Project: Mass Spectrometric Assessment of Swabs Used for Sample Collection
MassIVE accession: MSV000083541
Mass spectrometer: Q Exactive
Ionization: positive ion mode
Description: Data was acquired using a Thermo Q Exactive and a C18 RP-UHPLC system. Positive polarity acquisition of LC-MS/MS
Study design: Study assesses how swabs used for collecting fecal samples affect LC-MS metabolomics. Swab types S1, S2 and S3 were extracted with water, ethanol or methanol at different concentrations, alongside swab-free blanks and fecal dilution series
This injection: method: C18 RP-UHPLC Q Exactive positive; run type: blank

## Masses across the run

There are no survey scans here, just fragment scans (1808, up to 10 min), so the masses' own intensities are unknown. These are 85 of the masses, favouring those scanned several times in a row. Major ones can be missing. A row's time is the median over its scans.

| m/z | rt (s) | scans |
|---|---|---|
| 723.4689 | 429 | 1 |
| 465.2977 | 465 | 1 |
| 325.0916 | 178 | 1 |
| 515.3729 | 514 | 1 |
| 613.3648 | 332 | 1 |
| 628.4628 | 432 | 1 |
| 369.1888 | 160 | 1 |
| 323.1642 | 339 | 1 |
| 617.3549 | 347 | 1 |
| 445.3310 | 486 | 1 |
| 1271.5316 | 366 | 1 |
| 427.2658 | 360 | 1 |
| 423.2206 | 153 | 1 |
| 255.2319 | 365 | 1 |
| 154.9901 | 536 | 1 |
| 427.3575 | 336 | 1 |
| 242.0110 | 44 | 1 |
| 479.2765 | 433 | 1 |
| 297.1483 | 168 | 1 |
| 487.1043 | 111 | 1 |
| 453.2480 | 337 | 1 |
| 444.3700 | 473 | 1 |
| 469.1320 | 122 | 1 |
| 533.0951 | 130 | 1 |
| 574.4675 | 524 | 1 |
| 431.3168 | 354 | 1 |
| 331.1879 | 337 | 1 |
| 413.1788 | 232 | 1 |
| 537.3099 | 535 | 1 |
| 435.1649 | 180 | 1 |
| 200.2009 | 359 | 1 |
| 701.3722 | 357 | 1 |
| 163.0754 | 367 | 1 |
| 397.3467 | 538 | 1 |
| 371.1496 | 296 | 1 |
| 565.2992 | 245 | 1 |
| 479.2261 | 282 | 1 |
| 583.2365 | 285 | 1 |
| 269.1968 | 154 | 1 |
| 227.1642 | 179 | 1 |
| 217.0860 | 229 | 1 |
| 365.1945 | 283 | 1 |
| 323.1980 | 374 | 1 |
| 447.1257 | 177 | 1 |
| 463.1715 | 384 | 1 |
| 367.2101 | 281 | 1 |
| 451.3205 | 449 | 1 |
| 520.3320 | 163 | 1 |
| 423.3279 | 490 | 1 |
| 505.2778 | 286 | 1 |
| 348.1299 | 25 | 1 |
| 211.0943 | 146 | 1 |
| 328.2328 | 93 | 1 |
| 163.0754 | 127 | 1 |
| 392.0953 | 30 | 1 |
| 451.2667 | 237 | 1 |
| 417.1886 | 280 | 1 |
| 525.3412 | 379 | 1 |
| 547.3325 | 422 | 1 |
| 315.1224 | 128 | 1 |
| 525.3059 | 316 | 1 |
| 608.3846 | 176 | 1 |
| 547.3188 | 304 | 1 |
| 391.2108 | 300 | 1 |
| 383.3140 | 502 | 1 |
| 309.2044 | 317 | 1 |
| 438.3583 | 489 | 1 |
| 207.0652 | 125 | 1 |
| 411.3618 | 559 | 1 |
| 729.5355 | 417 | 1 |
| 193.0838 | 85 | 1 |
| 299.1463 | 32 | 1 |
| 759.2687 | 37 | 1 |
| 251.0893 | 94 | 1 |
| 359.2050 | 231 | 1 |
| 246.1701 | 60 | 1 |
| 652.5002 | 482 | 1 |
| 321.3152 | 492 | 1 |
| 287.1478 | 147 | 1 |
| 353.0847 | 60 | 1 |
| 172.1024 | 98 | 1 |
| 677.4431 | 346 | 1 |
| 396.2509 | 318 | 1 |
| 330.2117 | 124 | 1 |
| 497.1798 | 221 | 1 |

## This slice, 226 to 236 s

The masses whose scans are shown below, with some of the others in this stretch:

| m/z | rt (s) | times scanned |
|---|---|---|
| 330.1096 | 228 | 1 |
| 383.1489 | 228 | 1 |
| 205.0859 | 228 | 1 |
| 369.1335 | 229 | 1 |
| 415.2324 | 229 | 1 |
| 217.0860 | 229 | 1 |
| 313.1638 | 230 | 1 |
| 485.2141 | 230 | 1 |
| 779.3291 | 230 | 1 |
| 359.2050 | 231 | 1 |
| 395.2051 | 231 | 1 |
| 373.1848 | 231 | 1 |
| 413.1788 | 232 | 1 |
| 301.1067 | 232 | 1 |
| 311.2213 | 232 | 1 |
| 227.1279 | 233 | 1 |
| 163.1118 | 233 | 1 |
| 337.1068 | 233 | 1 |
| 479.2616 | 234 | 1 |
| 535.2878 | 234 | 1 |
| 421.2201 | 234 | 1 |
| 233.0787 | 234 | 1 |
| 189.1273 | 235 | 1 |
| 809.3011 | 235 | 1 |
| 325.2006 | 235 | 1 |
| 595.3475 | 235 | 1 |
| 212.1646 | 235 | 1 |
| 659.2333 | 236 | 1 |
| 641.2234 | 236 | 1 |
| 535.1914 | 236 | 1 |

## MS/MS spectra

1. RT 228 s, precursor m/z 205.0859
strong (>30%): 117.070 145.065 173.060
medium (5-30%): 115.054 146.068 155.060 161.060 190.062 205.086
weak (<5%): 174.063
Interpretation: Composition C12H13O3+; not identified further.

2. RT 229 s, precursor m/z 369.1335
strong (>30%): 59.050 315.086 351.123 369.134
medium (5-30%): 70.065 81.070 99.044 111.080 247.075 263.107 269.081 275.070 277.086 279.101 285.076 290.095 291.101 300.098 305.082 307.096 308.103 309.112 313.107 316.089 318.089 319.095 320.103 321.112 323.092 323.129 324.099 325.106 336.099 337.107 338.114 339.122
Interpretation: Neutral losses: H2O to 351.123, CH2O to 339.122, C2H6O to 323.092, C2H4O2 to 309.112. Fragments with one fitting formula: 111.080 C7H11O+, 99.044 C5H7O2+, 81.070 C6H9+, 70.065 C4H8N+, 59.050 C3H7O+. Candidate ion formulas, none certain: C13H25N2O8S+ 0.15. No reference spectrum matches.

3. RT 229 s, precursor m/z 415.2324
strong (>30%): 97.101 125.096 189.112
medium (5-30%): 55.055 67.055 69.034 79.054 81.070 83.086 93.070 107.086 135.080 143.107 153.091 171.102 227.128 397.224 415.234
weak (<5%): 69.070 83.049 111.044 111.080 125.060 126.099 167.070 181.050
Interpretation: Assigned product ions: 227.128 C12H19O4+, 189.112 C9H17O4+, 107.086 C8H11+, 97.101 C7H13+, 83.086 C6H11+, 55.055 C4H7+. Composition C21H35O8+; not identified further.

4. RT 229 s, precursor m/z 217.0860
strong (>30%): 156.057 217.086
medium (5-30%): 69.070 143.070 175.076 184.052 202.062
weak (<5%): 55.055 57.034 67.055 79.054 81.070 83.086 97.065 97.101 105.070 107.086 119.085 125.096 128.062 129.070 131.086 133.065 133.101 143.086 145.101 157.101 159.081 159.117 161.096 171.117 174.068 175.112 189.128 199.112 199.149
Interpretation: Composition C13H13O3+; not identified further.

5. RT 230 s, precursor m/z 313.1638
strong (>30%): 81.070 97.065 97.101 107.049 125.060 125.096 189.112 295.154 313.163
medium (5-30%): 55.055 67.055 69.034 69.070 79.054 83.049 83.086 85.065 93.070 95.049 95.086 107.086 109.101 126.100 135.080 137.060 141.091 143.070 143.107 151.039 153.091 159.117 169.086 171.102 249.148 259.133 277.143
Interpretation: Composition C16H25O6+; not identified further.

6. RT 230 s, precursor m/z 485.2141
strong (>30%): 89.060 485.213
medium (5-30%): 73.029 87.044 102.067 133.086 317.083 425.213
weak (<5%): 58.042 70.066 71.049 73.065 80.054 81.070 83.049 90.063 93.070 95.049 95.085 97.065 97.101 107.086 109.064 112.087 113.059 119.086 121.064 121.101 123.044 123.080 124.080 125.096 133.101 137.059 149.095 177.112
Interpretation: Fragments with one fitting formula: 133.086 C6H13O3+, 95.085 C7H11+, 89.060 C4H9O2+, 87.044 C4H7O2+, 73.029 C3H5O2+. No formula scored well. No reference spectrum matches.

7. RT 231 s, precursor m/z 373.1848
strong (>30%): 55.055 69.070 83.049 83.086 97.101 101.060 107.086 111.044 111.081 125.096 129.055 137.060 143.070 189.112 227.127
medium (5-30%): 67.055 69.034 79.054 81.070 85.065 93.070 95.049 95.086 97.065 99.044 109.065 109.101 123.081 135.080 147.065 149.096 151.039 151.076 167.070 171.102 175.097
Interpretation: Neutral losses: C6H10O4 to 227.127. Best ion formula, uncertain: C18H29O8+. This ion alone may not settle the call.

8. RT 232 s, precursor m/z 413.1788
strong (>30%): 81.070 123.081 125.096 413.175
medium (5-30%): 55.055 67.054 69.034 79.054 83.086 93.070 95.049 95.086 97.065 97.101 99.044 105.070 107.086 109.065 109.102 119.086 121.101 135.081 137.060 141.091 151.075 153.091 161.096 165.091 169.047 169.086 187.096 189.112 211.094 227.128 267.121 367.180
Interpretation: Neutral losses: C6H10O4 to 267.121. Fragments with one fitting formula: 123.081 C8H11O+, 97.101 C7H13+, 95.086 C7H11+, 81.070 C6H9+, 79.054 C6H7+. Candidate ion formulas, none certain: C18H30NaO9+ 0.13. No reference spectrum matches.

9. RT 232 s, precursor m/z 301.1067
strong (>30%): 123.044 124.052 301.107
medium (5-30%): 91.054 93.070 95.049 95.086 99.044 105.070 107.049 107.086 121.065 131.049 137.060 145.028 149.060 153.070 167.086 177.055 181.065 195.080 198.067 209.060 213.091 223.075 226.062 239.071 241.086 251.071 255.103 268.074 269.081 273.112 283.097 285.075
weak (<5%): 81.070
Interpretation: Assigned ions: 269.081 C16H13O4+, 241.086 C15H13O3+, 123.044 C7H7O2+. Composition C17H17O5+; not identified further.

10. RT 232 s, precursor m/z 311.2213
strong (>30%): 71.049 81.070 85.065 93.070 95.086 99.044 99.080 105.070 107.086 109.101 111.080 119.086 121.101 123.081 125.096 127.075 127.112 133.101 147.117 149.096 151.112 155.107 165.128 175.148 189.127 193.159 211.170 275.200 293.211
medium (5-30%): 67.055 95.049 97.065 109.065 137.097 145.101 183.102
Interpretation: Composition C18H31O4+; not identified further.

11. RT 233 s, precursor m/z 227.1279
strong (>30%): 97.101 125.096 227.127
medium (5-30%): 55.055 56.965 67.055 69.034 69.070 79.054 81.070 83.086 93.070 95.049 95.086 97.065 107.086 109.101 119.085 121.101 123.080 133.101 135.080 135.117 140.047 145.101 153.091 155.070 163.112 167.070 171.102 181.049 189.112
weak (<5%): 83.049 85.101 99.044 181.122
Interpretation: Composition C12H19O4+; not identified further.

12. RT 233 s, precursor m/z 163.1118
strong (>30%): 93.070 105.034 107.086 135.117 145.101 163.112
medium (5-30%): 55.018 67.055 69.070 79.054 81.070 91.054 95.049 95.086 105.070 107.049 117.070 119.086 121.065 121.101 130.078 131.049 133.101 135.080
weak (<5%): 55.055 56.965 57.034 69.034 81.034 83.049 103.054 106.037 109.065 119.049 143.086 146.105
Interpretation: Composition C11H15O+; not identified further.

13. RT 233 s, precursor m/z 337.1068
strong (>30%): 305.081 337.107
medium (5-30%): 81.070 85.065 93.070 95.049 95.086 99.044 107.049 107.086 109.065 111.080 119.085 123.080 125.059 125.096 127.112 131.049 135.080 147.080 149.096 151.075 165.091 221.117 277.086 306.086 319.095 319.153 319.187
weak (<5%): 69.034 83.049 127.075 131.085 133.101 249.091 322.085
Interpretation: Fragment formulas: 305.081 C19H13O4+, 123.080 C8H11O+, 109.065 C7H9O+. Composition C20H17O5+; not identified further.

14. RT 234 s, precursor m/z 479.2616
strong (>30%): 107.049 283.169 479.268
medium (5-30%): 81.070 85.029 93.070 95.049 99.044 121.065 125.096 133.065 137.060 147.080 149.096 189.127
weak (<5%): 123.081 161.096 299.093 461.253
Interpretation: Fragments with one fitting formula: 149.096 C10H13O+, 107.049 C7H7O+, 99.044 C5H7O2+, 95.049 C6H7O+, 85.029 C4H5O2+. Candidate ion formulas, none certain: C30H39O3S+ 0.28. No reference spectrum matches. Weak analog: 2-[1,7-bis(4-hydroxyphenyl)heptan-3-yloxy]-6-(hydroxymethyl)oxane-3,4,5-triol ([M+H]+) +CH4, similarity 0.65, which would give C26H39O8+.

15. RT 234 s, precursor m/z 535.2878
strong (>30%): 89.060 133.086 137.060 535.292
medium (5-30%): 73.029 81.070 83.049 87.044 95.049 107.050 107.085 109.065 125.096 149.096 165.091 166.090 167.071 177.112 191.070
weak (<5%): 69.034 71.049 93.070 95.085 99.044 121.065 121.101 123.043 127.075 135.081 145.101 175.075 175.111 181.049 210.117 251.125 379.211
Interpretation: Fragments with one fitting formula: 167.071 C9H11O3+, 133.086 C6H13O3+, 109.065 C7H9O+, 89.060 C4H9O2+, 73.029 C3H5O2+. Candidate ion formulas, none certain: C27H44NaO9+ 0.24; C29H43O9+ 0.13. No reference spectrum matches.

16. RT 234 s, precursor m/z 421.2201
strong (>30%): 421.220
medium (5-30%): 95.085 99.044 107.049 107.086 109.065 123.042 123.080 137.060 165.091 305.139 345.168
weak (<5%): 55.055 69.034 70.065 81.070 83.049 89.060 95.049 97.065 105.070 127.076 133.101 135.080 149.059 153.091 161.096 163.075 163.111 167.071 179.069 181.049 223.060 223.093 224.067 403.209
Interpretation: Fragments with one fitting formula: 109.065 C7H9O+, 107.086 C8H11+, 107.049 C7H7O+, 99.044 C5H7O2+, 95.085 C7H11+. No formula scored well. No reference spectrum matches.

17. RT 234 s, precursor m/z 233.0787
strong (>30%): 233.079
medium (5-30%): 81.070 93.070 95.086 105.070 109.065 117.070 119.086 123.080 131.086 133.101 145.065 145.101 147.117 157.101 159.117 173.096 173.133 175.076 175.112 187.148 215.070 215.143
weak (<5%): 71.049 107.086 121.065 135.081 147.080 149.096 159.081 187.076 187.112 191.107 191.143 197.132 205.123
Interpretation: C11H14NaO4+; most likely C11H14O4 as [M+Na]+. No structure assigned. A better scan would help confirm this.

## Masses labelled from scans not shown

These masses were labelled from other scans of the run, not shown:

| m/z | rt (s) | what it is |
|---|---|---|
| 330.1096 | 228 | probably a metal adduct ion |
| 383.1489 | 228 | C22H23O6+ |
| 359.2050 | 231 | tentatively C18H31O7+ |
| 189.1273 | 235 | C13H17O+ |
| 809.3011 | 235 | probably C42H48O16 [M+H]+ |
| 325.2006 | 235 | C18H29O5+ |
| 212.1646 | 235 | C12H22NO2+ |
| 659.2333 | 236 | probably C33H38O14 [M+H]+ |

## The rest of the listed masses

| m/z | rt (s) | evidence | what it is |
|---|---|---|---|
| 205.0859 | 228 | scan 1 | C12H13O3+ |
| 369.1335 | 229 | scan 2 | unknown |
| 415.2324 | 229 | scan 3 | C21H35O8+ |
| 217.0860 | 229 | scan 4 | C13H13O3+ |
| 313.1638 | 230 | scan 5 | C16H25O6+ |
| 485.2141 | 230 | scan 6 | unknown |
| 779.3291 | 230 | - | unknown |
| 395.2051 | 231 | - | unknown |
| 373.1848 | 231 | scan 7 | tentatively C18H29O8+ |
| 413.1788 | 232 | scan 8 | unknown |
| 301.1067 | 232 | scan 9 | C17H17O5+ |
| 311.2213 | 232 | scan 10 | C18H31O4+ |
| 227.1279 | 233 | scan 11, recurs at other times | C12H19O4+ (perhaps background, or a peak's tail) |
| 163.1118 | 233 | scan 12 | C11H15O+ |
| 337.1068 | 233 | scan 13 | C20H17O5+ |
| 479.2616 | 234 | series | likely an ethoxylated polymer, one of a series 44.026 Da apart in neutral mass |
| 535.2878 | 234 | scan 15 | unknown |
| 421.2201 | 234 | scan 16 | unknown |
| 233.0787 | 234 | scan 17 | probably C11H14O4 [M+Na]+ |
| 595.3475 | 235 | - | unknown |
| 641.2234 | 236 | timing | probably [M+H-H2O]+ of the molecule that gives 659.2333 (C33H38O14) |
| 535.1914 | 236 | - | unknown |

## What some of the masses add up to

- At 236 s, 2 masses probably come from one molecule, C33H38O14: 659.2333 [M+H]+ and 641.2234 [M+H-H2O]+.